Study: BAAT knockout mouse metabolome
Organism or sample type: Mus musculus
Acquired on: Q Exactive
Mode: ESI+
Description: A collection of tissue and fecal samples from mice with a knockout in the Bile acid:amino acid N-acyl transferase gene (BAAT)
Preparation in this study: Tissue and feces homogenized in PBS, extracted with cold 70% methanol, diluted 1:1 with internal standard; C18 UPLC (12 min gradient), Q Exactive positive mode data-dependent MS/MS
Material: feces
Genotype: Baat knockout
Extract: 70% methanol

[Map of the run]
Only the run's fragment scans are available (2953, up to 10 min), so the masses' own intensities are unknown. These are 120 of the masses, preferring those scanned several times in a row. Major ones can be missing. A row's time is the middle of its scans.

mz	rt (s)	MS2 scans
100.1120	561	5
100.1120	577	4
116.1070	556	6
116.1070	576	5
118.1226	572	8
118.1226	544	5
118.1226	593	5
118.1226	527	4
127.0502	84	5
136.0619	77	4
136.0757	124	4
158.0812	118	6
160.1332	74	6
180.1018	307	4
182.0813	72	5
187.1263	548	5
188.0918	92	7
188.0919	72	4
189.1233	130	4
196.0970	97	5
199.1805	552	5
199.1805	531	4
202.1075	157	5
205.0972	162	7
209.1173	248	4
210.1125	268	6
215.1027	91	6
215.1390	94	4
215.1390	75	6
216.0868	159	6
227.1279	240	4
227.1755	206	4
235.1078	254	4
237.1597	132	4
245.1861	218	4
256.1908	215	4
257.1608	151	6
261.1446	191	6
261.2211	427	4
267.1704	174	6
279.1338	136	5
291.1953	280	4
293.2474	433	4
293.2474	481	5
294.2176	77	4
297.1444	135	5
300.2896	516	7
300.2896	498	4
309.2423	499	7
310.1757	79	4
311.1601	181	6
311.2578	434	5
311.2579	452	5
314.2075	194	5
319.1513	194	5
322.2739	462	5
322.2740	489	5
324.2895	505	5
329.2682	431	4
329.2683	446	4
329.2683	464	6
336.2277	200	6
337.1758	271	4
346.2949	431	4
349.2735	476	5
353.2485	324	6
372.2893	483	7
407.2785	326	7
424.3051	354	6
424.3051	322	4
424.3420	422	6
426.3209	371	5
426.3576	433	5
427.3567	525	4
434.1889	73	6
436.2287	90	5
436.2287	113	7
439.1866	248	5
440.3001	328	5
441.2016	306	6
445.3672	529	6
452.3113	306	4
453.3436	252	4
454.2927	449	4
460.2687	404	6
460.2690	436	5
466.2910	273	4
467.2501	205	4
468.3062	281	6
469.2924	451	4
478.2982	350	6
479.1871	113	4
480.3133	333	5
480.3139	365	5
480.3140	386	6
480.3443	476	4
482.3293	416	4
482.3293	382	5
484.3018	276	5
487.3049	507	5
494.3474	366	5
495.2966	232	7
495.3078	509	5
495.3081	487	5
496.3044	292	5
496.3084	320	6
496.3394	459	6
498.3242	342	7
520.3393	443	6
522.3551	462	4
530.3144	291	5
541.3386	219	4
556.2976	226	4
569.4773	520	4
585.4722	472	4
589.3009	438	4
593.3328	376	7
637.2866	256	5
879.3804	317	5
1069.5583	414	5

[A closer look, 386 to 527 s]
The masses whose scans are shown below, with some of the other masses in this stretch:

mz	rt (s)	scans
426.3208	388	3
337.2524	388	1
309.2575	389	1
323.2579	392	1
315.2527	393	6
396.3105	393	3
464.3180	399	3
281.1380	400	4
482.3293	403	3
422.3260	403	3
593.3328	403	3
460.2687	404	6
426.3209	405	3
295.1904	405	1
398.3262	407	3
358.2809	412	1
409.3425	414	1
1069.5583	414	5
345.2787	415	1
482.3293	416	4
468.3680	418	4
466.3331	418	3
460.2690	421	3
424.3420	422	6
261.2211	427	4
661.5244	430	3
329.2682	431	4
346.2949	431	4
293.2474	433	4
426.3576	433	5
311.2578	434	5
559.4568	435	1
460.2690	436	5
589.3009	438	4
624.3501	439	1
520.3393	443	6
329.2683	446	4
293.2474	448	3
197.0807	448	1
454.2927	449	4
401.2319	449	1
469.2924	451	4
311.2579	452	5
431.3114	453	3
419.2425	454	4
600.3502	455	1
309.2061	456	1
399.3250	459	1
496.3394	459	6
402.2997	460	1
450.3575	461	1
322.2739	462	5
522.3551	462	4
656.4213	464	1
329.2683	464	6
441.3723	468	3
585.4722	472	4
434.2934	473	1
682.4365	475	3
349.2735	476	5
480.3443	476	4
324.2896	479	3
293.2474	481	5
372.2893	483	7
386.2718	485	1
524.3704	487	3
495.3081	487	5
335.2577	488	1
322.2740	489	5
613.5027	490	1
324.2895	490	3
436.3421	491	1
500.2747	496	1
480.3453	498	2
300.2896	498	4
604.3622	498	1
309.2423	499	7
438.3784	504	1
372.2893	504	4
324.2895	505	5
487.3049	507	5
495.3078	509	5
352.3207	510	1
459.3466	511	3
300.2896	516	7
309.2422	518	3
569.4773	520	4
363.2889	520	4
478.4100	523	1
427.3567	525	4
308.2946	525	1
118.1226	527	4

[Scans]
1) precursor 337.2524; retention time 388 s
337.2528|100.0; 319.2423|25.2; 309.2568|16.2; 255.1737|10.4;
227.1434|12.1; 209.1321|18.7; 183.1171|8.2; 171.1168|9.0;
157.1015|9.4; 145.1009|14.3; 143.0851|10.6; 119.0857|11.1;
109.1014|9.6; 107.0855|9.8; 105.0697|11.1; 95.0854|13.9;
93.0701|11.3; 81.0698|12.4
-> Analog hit: 7-hydroxy-10-(hydroxymethyl)-4,8,11,15-tetramethylbicyclo[11.2.0]pentadeca-4,8,14-trien-6-one | CC1=CC(=O)C(O)C(C)=CC(CO)C(C)CC2C=C(C)C2CC1 | [M+H-2H2O]+ | delta +54.0470 | +C4H6. (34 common, 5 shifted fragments) That gives C24H33O+. The scaffold is a hypothesis.
Annotated peaks: 81.0698: C6H9+; 93.0701: C7H9+; 95.0854: C7H11+; 105.0697: C8H9+; 107.0855: C8H11+; 109.1014: C8H13+; 119.0857: C9H11+; 145.1009: C11H13+; 157.1015: C12H13+; 171.1168: C13H15+; 183.1171: C14H15+; 209.1321: C16H17+; 227.1434: C16H19O+; 255.1737: C18H23O+ loss of C6H10; 309.2568: C23H33+ loss of CO; 319.2423: C24H31+ loss of H2O; 337.2528: C24H33O+ (precursor)

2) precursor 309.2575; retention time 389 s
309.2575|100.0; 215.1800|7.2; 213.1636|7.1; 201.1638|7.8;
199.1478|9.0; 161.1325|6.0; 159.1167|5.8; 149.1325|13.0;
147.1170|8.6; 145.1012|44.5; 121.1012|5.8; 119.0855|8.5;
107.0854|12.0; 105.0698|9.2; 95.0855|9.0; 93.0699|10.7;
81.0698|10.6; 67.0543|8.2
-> Best ion formula, uncertain: C23H33+. Possibly formed in the source. Estimated probability 0.54.
Annotated peaks: 67.0543: C5H7+; 81.0698: C6H9+; 93.0699: C7H9+; 95.0855: C7H11+; 105.0698: C8H9+; 107.0854: C8H11+; 119.0855: C9H11+; 121.1012: C9H13+; 145.1012: C11H13+; 147.1170: C11H15+; 149.1325: C11H17+; 159.1167: C12H15+; 161.1325: C12H17+; 199.1478: C15H19+; 201.1638: C15H21+; 213.1636: C16H21+ loss of C7H12; 215.1800: C16H23+ loss of C7H10; 309.2575: C23H33+ (precursor)

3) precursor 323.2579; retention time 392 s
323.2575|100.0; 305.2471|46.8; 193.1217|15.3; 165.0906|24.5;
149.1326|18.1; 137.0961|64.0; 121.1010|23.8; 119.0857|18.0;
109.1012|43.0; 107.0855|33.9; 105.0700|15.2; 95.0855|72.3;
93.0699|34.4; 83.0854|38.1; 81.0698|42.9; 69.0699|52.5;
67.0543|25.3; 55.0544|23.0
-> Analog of FA 20:4; mass difference +18.0106, +H2O. 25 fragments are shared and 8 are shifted. Ion formula C20H35O3+. Suggests water added: a hydrated form, or a less dehydrated ion of the same compound. Treat the relationship as a lead only.
Annotated peaks: 55.0544: C4H7+; 67.0543: C5H7+; 69.0699: C5H9+; 81.0698: C6H9+; 83.0854: C6H11+; 93.0699: C7H9+; 95.0855: C7H11+; 105.0700: C8H9+; 107.0855: C8H11+; 109.1012: C8H13+; 119.0857: C9H11+; 121.1010: C9H13+; 137.0961: C9H13O+; 149.1326: C11H17+; 165.0906: C10H13O2+; 193.1217: C12H17O2+; 305.2471: C20H33O2+ loss of H2O; 323.2575: C20H35O3+ (precursor)

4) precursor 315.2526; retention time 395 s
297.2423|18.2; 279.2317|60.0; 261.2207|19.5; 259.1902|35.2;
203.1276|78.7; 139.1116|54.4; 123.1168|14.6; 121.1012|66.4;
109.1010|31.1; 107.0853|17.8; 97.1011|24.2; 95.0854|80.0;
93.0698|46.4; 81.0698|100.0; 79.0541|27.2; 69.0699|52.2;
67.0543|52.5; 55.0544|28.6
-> The ion is C18H35O4+. Estimated probability 1.00.
Annotated peaks: 55.0544: C4H7+; 67.0543: C5H7+; 69.0699: C5H9+; 79.0541: C6H7+; 81.0698: C6H9+; 93.0698: C7H9+; 95.0854: C7H11+; 97.1011: C7H13+; 107.0853: C8H11+; 109.1010: C8H13+; 121.1012: C9H13+; 123.1168: C9H15+; 139.1116: C9H15O+; 203.1276: C10H19O4+; 259.1902: C14H27O4+ loss of C4H8; 261.2207: C18H29O+ loss of 3 H2O; 279.2317: C18H31O2+ loss of 2 H2O; 297.2423: C18H33O3+ loss of H2O

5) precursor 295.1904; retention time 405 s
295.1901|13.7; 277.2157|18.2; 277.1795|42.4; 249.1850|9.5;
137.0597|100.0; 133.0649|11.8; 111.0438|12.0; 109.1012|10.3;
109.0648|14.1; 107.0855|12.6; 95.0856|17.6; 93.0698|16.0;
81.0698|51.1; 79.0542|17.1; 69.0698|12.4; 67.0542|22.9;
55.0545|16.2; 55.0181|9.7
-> The ion is C17H27O4+. Estimated probability 0.99.
Annotated peaks: 55.0181: C3H3O+; 55.0545: C4H7+; 67.0542: C5H7+; 69.0698: C5H9+; 79.0542: C6H7+; 81.0698: C6H9+; 93.0698: C7H9+; 95.0856: C7H11+; 107.0855: C8H11+; 109.0648: C7H9O+; 109.1012: C8H13+; 111.0438: C6H7O2+; 133.0649: C9H9O+; 137.0597: C8H9O2+; 249.1850: C16H25O2+ loss of CH2O2; 277.1795: C17H25O3+ loss of H2O; 295.1901: C17H27O4+ (precursor)

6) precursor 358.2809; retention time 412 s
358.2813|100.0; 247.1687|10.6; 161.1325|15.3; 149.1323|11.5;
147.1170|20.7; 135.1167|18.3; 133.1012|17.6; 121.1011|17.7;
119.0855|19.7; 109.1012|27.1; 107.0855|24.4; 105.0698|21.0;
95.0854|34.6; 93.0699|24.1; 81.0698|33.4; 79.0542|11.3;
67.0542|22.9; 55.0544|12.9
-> Fragments with one fitting formula: 149.1323 C11H17+, 147.1170 C11H15+, 135.1167 C10H15+, 133.1012 C10H13+, 121.1011 C9H13+, 119.0855 C9H11+, 109.1012 C8H13+, 107.0855 C8H11+, 105.0698 C8H9+, 95.0854 C7H11+, 93.0699 C7H9+, 81.0698 C6H9+, 79.0542 C6H7+, 67.0542 C5H7+, 55.0544 C4H7+. Formula: undetermined. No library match.

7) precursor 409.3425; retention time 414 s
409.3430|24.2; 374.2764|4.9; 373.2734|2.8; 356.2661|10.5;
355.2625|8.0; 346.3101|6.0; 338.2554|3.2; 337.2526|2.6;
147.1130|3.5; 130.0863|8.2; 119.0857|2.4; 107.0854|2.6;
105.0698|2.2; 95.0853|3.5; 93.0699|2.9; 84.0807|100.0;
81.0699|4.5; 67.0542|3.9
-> Likely formula C24H44N2O3 ([M+H]+, ion C24H45N2O3+). Estimated probability 0.94. Class: Carboxylic acids and derivatives.
Annotated peaks: 81.0699: C6H9+; 84.0807: C5H10N+; 130.0863: C6H12NO2+; 346.3101: C23H40NO+ loss of CH5NO2; 409.3430: C24H45N2O3+ (precursor)

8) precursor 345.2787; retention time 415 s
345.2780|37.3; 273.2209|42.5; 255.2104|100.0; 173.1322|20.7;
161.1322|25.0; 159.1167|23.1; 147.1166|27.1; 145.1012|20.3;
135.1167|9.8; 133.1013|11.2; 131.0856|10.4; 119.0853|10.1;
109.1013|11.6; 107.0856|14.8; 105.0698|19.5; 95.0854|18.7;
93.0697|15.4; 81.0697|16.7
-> The ion is C23H37O2+. Estimated probability 0.99. Class: Steroids and steroid derivatives.
Annotated peaks: 81.0697: C6H9+; 93.0697: C7H9+; 95.0854: C7H11+; 105.0698: C8H9+; 107.0856: C8H11+; 109.1013: C8H13+; 119.0853: C9H11+; 131.0856: C10H11+; 133.1013: C10H13+; 135.1167: C10H15+; 145.1012: C11H13+; 147.1166: C11H15+; 159.1167: C12H15+; 161.1322: C12H17+; 173.1322: C13H17+; 255.2104: C19H27+ loss of C4H10O2; 273.2209: C19H29O+ loss of C4H8O; 345.2780: C23H37O2+ (precursor)

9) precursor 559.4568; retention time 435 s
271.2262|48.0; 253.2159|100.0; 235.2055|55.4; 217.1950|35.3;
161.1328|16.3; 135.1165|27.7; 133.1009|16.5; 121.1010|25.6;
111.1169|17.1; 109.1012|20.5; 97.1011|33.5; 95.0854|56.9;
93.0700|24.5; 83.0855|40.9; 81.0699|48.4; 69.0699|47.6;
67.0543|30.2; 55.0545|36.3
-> Level 4: C32H62O7 | [M+H]+.
Annotated peaks: 55.0545: C4H7+; 67.0543: C5H7+; 69.0699: C5H9+; 81.0699: C6H9+; 83.0855: C6H11+; 93.0700: C7H9+; 95.0854: C7H11+; 97.1011: C7H13+; 109.1012: C8H13+; 111.1169: C8H15+; 121.1010: C9H13+; 133.1009: C10H13+; 135.1165: C10H15+; 161.1328: C12H17+; 217.1950: C16H25+; 235.2055: C16H27O+; 253.2159: C16H29O2+; 271.2262: C16H31O3+

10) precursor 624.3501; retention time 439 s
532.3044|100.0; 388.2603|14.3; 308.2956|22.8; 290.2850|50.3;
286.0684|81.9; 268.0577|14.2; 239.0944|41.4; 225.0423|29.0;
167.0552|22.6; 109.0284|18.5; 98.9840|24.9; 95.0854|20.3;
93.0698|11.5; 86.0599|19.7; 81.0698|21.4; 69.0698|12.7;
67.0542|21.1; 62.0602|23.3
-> Fragments with one fitting formula: 109.0284 C6H5O2+, 95.0854 C7H11+, 93.0698 C7H9+, 86.0599 C4H8NO+, 81.0698 C6H9+, 69.0698 C5H9+, 67.0542 C5H7+, 62.0602 C2H8NO+. Formula: undetermined. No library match.

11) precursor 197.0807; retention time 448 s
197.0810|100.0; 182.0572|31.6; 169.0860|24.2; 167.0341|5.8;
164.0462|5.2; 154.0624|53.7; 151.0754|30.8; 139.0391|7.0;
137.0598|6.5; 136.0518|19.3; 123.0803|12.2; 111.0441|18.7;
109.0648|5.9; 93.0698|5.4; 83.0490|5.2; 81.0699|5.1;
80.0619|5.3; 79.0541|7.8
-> The ion is C10H13O4+. Estimated probability 1.00.
Annotated peaks: 79.0541: C6H7+; 81.0699: C6H9+; 83.0490: C5H7O+; 93.0698: C7H9+; 109.0648: C7H9O+ loss of C3H4O3; 111.0441: C6H7O2+ loss of C4H6O2; 123.0803: C8H11O+ loss of C2H2O3; 136.0518: C8H8O2+•; 137.0598: C8H9O2+ loss of C2H4O2; 139.0391: C7H7O3+ loss of C3H6O; 151.0754: C9H11O2+ loss of CH2O2; 154.0624: C8H10O3+•; 167.0341: C8H7O4+ loss of C2H6; 169.0860: C9H13O3+ loss of CO; 182.0572: C9H10O4+•; 197.0810: C10H13O4+ (precursor)

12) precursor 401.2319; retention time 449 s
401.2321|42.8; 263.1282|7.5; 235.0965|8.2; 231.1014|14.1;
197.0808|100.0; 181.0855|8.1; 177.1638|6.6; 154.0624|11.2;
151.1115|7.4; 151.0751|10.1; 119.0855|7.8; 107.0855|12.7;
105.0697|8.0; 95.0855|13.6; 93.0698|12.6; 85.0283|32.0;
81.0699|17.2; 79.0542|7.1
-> The ion is C24H33O5+. Estimated probability 0.99.
Annotated peaks: 79.0542: C6H7+; 81.0699: C6H9+; 85.0283: C4H5O2+; 93.0698: C7H9+; 95.0855: C7H11+; 105.0697: C8H9+; 107.0855: C8H11+; 119.0855: C9H11+; 151.0751: C9H11O2+; 151.1115: C10H15O+; 154.0624: C8H10O3+•; 177.1638: C13H21+; 181.0855: C10H13O3+; 197.0808: C10H13O4+; 231.1014: C14H15O3+; 235.0965: C13H15O4+; 263.1282: C15H19O4+; 401.2321: C24H33O5+ (precursor)

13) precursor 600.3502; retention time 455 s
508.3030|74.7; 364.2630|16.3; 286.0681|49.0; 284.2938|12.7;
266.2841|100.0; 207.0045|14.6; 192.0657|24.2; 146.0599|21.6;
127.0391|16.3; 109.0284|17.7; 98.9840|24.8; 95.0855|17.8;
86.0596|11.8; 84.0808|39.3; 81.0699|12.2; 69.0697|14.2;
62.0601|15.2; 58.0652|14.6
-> Fragments with one fitting formula: 127.0391 C6H7O3+, 109.0284 C6H5O2+, 95.0855 C7H11+, 86.0596 C4H8NO+, 84.0808 C5H10N+, 81.0699 C6H9+, 69.0697 C5H9+, 62.0601 C2H8NO+, 58.0652 C3H8N+. Commonly read as 84.0808 (lysine or pipecolate immonium), though other structures fit. Ranked ion formulas (unconfirmed): C27H55NO11P+ 0.44; C32H51NNaO8+ 0.12. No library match.

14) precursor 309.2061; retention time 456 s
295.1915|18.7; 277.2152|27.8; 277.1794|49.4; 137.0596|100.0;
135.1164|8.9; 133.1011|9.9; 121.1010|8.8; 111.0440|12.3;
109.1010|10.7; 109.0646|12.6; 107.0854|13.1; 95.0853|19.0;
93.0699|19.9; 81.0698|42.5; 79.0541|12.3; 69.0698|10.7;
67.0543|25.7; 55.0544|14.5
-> Likely formula C18H28O4 ([M+H]+, ion C18H29O4+). Estimated probability 0.77.
Annotated peaks: 55.0544: C4H7+; 67.0543: C5H7+; 69.0698: C5H9+; 79.0541: C6H7+; 81.0698: C6H9+; 93.0699: C7H9+; 95.0853: C7H11+; 107.0854: C8H11+; 109.0646: C7H9O+; 109.1010: C8H13+; 111.0440: C6H7O2+; 121.1010: C9H13+; 133.1011: C10H13+; 135.1164: C10H15+; 137.0596: C8H9O2+; 277.1794: C17H25O3+ loss of CH4O

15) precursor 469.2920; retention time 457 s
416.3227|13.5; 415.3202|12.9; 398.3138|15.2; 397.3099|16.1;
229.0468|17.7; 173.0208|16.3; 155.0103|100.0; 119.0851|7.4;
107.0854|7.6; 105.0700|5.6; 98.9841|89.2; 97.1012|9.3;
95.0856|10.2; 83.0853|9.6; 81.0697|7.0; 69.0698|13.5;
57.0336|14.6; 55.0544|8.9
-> Probably LPG O-16:1, C22H45O8P, as [M+H]+. Estimated probability 0.89.
Annotated peaks: 55.0544: C4H7+; 57.0336: C3H5O+; 69.0698: C5H9+; 81.0697: C6H9+; 83.0853: C6H11+; 95.0856: C7H11+; 97.1012: C7H13+; 98.9841: H4O4P+; 105.0700: C8H9+; 107.0854: C8H11+; 119.0851: C9H11+; 155.0103: C3H8O5P+; 173.0208: C3H10O6P+; 229.0468: C6H14O7P+

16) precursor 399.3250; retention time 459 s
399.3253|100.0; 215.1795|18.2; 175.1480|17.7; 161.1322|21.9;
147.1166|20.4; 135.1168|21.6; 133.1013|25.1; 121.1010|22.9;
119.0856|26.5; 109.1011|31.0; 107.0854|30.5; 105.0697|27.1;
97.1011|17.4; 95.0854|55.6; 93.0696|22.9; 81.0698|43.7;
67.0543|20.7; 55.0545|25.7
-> Likely formula C27H46O4 ([M+H-2H2O]+, ion C27H43O2+). Estimated probability 0.72.
Annotated peaks: 55.0545: C4H7+; 67.0543: C5H7+; 81.0698: C6H9+; 93.0696: C7H9+; 95.0854: C7H11+; 97.1011: C7H13+; 105.0697: C8H9+; 107.0854: C8H11+; 109.1011: C8H13+; 119.0856: C9H11+; 121.1010: C9H13+; 133.1013: C10H13+; 135.1168: C10H15+; 147.1166: C11H15+; 161.1322: C12H17+; 175.1480: C13H19+; 215.1795: C16H23+; 399.3253: C27H43O2+ (precursor)
Ranked candidates: 0.21 3beta,7beta-Dihydroxy-5beta-cholestan-26-oic acid, CC(CCCC(C)C1CCC2C3C(O)CC4CC(O)CCC4(C)C3CCC12C)C(=O)O as [M+H-2H2O]+; 0.20 3-hydroxy-5-cholestenoic acid, CC(CCCC(C)C1CCC2C3CC=C4CC(O)CCC4(C)C3CCC12C)C(=O)O as [M+H-H2O]+; 0.59 not listed

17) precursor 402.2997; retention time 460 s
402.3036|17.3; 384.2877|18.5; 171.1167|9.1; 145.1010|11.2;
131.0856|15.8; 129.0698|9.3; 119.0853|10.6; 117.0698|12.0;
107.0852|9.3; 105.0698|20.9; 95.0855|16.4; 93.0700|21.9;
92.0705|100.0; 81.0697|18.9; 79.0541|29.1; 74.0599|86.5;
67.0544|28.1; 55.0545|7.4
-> The ion is C25H40NO3+. Estimated probability 1.00.
Annotated peaks: 55.0545: C4H7+; 67.0544: C5H7+; 74.0599: C3H8NO+; 79.0541: C6H7+; 81.0697: C6H9+; 92.0705: C3H10NO2+; 93.0700: C7H9+; 95.0855: C7H11+; 105.0698: C8H9+; 107.0852: C8H11+; 117.0698: C9H9+; 119.0853: C9H11+; 129.0698: C10H9+; 131.0856: C10H11+; 145.1010: C11H13+; 171.1167: C13H15+; 402.3036: C25H40NO3+ (precursor)

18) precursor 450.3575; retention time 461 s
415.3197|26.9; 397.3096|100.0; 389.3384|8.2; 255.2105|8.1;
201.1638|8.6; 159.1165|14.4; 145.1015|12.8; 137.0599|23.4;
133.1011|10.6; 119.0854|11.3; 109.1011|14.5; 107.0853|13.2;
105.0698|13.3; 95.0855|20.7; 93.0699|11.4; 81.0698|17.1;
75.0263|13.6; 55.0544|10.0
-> Likely formula C27H44O4 ([M+NH4]+, ion C27H48NO4+). Estimated probability 0.84.
Annotated peaks: 55.0544: C4H7+; 81.0698: C6H9+; 93.0699: C7H9+; 95.0855: C7H11+; 105.0698: C8H9+; 107.0853: C8H11+; 109.1011: C8H13+; 119.0854: C9H11+; 133.1011: C10H13+; 137.0599: C8H9O2+; 145.1015: C11H13+; 159.1165: C12H15+; 201.1638: C15H21+; 397.3096: C27H41O2+ loss of 2 H2O + NH3; 415.3197: C27H43O3+ loss of H2O + NH3
Ranked candidates for C27H44O4 [M+NH4]+: 0.17 3beta,7alpha-Dihydroxy-5-cholestenoate, CC(CCCC(C)C1CCC2C3C(O)C=C4CC(O)CCC4(C)C3CCC12C)C(=O)O; 0.03 CC(CCCC(C)C1CCC2C3=CCC4CC(O)CCC4(C)C3CC(O)C21C)C(=O)O (in silico); 0.80 not listed

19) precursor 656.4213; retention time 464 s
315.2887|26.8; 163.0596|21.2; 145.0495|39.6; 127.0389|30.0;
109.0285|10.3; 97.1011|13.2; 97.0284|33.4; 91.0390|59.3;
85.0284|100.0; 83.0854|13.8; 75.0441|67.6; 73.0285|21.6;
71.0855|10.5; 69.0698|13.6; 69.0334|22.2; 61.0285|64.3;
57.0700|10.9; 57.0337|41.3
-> Likely formula C31H58O13 ([M+NH4]+, ion C31H62NO13+). Estimated probability 0.97.
Annotated peaks: 57.0337: C3H5O+; 57.0700: C4H9+; 61.0285: C2H5O2+; 69.0334: C4H5O+; 69.0698: C5H9+; 71.0855: C5H11+; 73.0285: C3H5O2+; 75.0441: C3H7O2+; 83.0854: C6H11+; 85.0284: C4H5O2+; 91.0390: C3H7O3+; 97.0284: C5H5O2+; 97.1011: C7H13+; 109.0285: C6H5O2+; 127.0389: C6H7O3+; 145.0495: C6H9O4+; 163.0596: C6H11O5+; 315.2887: C19H39O3+

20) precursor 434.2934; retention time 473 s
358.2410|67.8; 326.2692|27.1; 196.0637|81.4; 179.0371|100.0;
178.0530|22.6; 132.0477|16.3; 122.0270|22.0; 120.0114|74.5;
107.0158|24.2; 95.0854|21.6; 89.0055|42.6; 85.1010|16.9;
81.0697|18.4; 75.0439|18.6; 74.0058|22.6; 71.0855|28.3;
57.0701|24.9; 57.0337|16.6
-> Likely formula C22H43NO5S ([M+H]+, ion C22H44NO5S+). Estimated probability 0.98. Class: Carboxylic acids and derivatives.
Annotated peaks: 57.0337: C3H5O+; 57.0701: C4H9+; 71.0855: C5H11+; 74.0058: C2H4NS+; 75.0439: C3H7O2+; 81.0697: C6H9+; 85.1010: C6H13+; 89.0055: C3H5OS+; 95.0854: C7H11+; 107.0158: C3H7O2S+; 120.0114: C3H6NO2S+; 122.0270: C3H8NO2S+; 132.0477: C5H10NOS+; 178.0530: C6H12NO3S+; 179.0371: C6H11O4S+; 196.0637: C6H14NO4S+; 326.2692: C19H36NO3+; 358.2410: C19H36NO3S+ loss of C3H8O2
Ranked candidates for C22H43NO5S [M+H]+: 0.50 CCCCCCCCCCCCCCCC(=O)NC(CSCC(O)CO)C(=O)O; 0.09 CCCCCCCCCCCCCCCC(=O)NC(CSC(CO)CO)C(=O)O; 0.41 not listed

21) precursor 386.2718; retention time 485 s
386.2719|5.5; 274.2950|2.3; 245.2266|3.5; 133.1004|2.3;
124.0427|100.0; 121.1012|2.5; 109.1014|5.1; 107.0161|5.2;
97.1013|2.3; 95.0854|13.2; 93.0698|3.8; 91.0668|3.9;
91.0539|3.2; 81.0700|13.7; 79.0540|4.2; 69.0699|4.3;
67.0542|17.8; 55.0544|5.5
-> Likely formula C21H39NO3S ([M+H]+, ion C21H40NO3S+). Estimated probability 0.82. Class: Carboxylic acids and derivatives. This scan alone may not settle the call.
Annotated peaks: 55.0544: C4H7+; 67.0542: C5H7+; 69.0699: C5H9+; 79.0540: C6H7+; 81.0700: C6H9+; 95.0854: C7H11+; 107.0161: C3H7O2S+; 109.1014: C8H13+; 124.0427: C3H10NO2S+; 386.2719: C21H40NO3S+ (precursor)

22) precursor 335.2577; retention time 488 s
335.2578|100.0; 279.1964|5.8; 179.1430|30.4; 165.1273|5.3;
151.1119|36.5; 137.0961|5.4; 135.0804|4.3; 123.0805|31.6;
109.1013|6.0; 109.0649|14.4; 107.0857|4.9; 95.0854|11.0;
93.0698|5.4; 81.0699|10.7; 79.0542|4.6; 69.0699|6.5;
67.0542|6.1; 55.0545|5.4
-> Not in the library, but it fragments like FA 18:3 methyl ester offset by +42.0106 = +C2H2O. (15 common, 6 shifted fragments) So [M+H]+ of C21H34O3. The scaffold is a hypothesis.
Annotated peaks: 55.0545: C4H7+; 67.0542: C5H7+; 69.0699: C5H9+; 79.0542: C6H7+; 81.0699: C6H9+; 93.0698: C7H9+; 95.0854: C7H11+; 107.0857: C8H11+; 109.0649: C7H9O+; 109.1013: C8H13+; 123.0805: C8H11O+; 135.0804: C9H11O+; 137.0961: C9H13O+; 151.1119: C10H15O+; 165.1273: C11H17O+; 179.1430: C12H19O+; 335.2578: C21H35O3+ (precursor)

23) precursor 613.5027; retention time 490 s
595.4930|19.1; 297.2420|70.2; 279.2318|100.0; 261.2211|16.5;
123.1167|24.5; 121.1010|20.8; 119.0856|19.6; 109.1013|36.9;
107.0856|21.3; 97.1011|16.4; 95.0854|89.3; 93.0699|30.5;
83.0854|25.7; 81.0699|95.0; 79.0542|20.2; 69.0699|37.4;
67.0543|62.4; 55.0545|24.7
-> Best ion formula, uncertain: C36H69O7+. Estimated probability 0.69.
Annotated peaks: 55.0545: C4H7+; 67.0543: C5H7+; 69.0699: C5H9+; 79.0542: C6H7+; 81.0699: C6H9+; 83.0854: C6H11+; 93.0699: C7H9+; 95.0854: C7H11+; 97.1011: C7H13+; 107.0856: C8H11+; 109.1013: C8H13+; 119.0856: C9H11+; 121.1010: C9H13+; 123.1167: C9H15+; 261.2211: C18H29O+; 279.2318: C18H31O2+; 297.2420: C18H33O3+; 595.4930: C36H67O6+ loss of H2O

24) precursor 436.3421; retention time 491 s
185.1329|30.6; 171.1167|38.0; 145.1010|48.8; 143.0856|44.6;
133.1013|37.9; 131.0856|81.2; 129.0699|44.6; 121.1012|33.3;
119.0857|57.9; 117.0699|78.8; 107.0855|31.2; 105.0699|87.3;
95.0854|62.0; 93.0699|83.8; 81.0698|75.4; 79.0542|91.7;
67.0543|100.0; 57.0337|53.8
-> The ion is C26H46NO4+. Estimated probability 0.99.
Annotated peaks: 57.0337: C3H5O+; 67.0543: C5H7+; 79.0542: C6H7+; 81.0698: C6H9+; 93.0699: C7H9+; 95.0854: C7H11+; 105.0699: C8H9+; 107.0855: C8H11+; 117.0699: C9H9+; 119.0857: C9H11+; 121.1012: C9H13+; 129.0699: C10H9+; 131.0856: C10H11+; 133.1013: C10H13+; 143.0856: C11H11+; 145.1010: C11H13+; 171.1167: C13H15+; 185.1329: C14H17+

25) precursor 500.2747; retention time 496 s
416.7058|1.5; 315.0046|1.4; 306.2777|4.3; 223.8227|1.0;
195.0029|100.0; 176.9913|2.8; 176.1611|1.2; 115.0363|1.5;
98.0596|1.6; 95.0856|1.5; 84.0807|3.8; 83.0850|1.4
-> Likely formula C23H44NO7P ([M+Na]+, ion C23H44NNaO7P+). Estimated probability 0.98.
Annotated peaks: 195.0029: C3H9NaO6P+
Ranked candidates for C23H44NO7P [M+Na]+: 0.24 GP-NAE 18:2, CCCCCC=CCC=CCCCCCCCC(=O)NCCOP(=O)(O)OCC(O)CO; 0.76 not listed

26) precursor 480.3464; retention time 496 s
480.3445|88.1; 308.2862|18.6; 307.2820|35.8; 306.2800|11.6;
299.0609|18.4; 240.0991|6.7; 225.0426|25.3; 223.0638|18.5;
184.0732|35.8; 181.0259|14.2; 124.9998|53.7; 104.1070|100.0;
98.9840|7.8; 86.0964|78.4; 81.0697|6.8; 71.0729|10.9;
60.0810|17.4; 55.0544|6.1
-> Likely formula C24H50NO6P ([M+H]+, ion C24H51NO6P+). Estimated probability 0.96.
Annotated peaks: 55.0544: C4H7+; 60.0810: C3H10N+; 81.0697: C6H9+; 86.0964: C5H12N+; 98.9840: H4O4P+; 104.1070: C5H14NO+; 124.9998: C2H6O4P+; 181.0259: C5H10O5P+; 184.0732: C5H15NO4P+; 240.0991: C8H19NO5P+; 480.3445: C24H51NO6P+ (precursor)

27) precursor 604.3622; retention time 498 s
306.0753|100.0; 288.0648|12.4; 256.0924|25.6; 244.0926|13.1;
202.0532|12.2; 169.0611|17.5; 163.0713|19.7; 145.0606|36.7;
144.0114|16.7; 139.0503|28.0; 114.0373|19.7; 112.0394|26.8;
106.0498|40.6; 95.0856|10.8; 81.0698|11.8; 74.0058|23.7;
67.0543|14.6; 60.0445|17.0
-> Fragments with one fitting formula: 169.0611 C7H9N2O3+, 145.0606 C5H9N2O3+, 139.0503 C6H7N2O2+, 112.0394 C5H6NO2+, 106.0498 C3H8NO3+, 95.0856 C7H11+, 81.0698 C6H9+, 67.0543 C5H7+, 60.0445 C2H6NO+. Formula: undetermined. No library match.

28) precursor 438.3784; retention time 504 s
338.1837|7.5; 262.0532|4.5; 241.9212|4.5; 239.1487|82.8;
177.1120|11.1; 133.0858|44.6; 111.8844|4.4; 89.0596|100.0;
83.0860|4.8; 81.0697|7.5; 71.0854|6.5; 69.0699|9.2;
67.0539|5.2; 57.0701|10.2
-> Likely formula C23H48O6 ([M+NH4]+, ion C23H52NO6+). Estimated probability 0.93.
Annotated peaks: 57.0701: C4H9+; 67.0539: C5H7+; 69.0699: C5H9+; 71.0854: C5H11+; 81.0697: C6H9+; 83.0860: C6H11+; 239.1487: C10H23O6+
Ranked candidates for C23H48O6 [M+NH4]+: 0.22 2-[2-[2-[2-(2-tridecoxyethoxy)ethoxy]ethoxy]ethoxy]ethanol, CCCCCCCCCCCCCOCCOCCOCCOCCOCCO; 0.05 CCCCCCCCCCCC(C)OCCOCCOCCOCCOCCO (in silico); 0.73 not listed

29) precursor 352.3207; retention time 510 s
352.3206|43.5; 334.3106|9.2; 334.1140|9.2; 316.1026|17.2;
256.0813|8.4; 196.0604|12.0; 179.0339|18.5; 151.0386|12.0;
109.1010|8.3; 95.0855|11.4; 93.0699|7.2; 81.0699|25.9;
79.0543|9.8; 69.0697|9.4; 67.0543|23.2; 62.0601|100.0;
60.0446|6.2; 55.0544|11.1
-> [M+H]+ of NAE 20:2, C22H41NO2 (rule-based lipid annotation).
Annotated peaks: 55.0544: C4H7+; 60.0446: C2H6NO+; 62.0601: C2H8NO+; 67.0543: C5H7+; 69.0697: C5H9+; 79.0543: C6H7+; 81.0699: C6H9+; 93.0699: C7H9+; 95.0855: C7H11+; 109.1010: C8H13+; 334.3106: C22H40NO+ loss of H2O; 352.3206: C22H42NO2+ (precursor)

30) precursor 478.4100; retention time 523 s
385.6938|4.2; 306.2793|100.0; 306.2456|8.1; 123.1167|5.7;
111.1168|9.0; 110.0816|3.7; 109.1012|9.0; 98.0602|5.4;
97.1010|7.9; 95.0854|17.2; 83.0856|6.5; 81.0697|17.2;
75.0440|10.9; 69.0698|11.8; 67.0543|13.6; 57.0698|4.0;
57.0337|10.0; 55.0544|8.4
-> Best ion formula, uncertain: C26H56NO6+. This ion alone may not settle the call.

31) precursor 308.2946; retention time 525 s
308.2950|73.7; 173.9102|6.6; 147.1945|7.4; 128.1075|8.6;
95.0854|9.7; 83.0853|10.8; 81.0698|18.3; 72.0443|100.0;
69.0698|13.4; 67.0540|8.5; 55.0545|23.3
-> A weak lead: FA 18:2 amide of dimethylamine, C20H37NO, [M+H]+. Estimated probability 0.64.
Annotated peaks: 55.0545: C4H7+; 67.0540: C5H7+; 69.0698: C5H9+; 72.0443: C3H6NO+; 81.0698: C6H9+; 83.0853: C6H11+; 95.0854: C7H11+; 128.1075: C7H14NO+; 308.2950: C20H38NO+ (precursor)

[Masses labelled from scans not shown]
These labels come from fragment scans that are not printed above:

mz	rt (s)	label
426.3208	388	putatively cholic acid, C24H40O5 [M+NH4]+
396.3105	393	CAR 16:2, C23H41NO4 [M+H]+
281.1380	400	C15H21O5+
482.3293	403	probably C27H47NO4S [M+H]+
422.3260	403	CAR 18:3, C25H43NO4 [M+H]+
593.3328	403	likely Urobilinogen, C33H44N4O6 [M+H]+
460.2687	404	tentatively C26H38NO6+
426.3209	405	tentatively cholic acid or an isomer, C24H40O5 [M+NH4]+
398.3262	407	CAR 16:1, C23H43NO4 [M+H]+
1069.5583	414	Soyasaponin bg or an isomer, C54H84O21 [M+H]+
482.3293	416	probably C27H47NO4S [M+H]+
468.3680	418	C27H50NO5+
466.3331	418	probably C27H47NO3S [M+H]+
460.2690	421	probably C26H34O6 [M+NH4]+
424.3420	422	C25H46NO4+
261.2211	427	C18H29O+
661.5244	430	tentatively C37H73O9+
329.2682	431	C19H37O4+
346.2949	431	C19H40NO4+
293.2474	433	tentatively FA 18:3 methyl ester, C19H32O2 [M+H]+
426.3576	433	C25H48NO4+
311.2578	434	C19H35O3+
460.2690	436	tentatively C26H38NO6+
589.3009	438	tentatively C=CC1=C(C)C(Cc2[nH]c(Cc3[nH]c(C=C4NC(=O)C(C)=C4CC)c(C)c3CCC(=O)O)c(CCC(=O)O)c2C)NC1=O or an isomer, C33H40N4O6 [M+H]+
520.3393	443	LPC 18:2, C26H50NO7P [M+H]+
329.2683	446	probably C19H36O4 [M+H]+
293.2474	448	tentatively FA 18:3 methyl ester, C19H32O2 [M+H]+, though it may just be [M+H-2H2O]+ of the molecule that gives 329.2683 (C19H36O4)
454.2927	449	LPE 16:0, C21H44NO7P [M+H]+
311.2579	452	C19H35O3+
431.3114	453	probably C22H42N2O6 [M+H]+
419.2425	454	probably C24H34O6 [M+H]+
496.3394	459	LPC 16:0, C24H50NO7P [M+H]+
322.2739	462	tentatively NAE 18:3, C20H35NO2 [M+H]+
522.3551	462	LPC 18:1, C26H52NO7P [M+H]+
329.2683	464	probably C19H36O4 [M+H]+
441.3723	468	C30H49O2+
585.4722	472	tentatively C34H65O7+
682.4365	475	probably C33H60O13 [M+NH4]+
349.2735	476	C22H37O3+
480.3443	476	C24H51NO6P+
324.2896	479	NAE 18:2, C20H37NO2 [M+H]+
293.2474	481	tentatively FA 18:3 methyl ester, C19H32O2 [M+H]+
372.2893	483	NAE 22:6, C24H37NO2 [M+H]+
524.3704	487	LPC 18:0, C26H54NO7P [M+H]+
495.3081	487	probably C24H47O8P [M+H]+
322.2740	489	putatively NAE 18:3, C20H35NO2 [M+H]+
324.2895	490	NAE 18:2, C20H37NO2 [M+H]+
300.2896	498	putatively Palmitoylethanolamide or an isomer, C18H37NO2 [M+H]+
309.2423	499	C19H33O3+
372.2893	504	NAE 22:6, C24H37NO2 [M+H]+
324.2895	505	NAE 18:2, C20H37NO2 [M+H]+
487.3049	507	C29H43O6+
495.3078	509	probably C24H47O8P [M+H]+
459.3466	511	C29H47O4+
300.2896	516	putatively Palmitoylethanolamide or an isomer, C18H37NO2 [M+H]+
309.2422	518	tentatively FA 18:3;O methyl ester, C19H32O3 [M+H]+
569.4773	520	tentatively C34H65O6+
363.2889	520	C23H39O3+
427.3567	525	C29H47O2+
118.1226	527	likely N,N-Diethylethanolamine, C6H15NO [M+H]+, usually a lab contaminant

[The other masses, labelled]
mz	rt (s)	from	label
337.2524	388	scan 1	C24H33O+
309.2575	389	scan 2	tentatively C23H33+
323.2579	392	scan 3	C20H35O3+
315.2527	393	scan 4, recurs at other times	C18H35O4+ (perhaps background, or a peak's tail)
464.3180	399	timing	probably [M+H-H2O]+ of the molecule that gives 482.3293 (C27H47NO4S)
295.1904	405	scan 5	C17H27O4+
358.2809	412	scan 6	unknown
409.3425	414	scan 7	probably C24H44N2O3 [M+H]+
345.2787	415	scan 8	C23H37O2+
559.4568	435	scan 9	probably C32H62O7 [M+H]+
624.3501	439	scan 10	unknown
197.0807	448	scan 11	C10H13O4+
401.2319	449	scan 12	C24H33O5+
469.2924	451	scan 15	likely LPG O-16:1, C22H45O8P [M+H]+
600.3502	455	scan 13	unknown
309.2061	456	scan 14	probably C18H28O4 [M+H]+
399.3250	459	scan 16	probably C27H46O4 [M+H-2H2O]+
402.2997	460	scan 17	C25H40NO3+
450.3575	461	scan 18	probably C27H44O4 [M+NH4]+
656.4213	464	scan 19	probably C31H58O13 [M+NH4]+
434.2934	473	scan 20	probably C22H43NO5S [M+H]+
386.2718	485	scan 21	probably C21H39NO3S [M+H]+
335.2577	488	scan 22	probably C21H34O3 [M+H]+
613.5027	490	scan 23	tentatively C36H69O7+
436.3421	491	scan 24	C26H46NO4+
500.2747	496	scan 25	probably C23H44NO7P [M+Na]+
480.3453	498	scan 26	probably C24H50NO6P [M+H]+
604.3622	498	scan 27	unknown
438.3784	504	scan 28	probably C23H48O6 [M+NH4]+, in a PEG-type series, so probably a contaminant
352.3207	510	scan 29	NAE 20:2, C22H41NO2 [M+H]+
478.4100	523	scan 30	tentatively C26H56NO6+
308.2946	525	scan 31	tentatively FA 18:2 amide of dimethylamine, C20H37NO [M+H]+

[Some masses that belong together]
- At 403 s, 2 masses probably come from one molecule, C27H47NO4S: 482.3293 [M+H]+ and 464.3180 [M+H-H2O]+.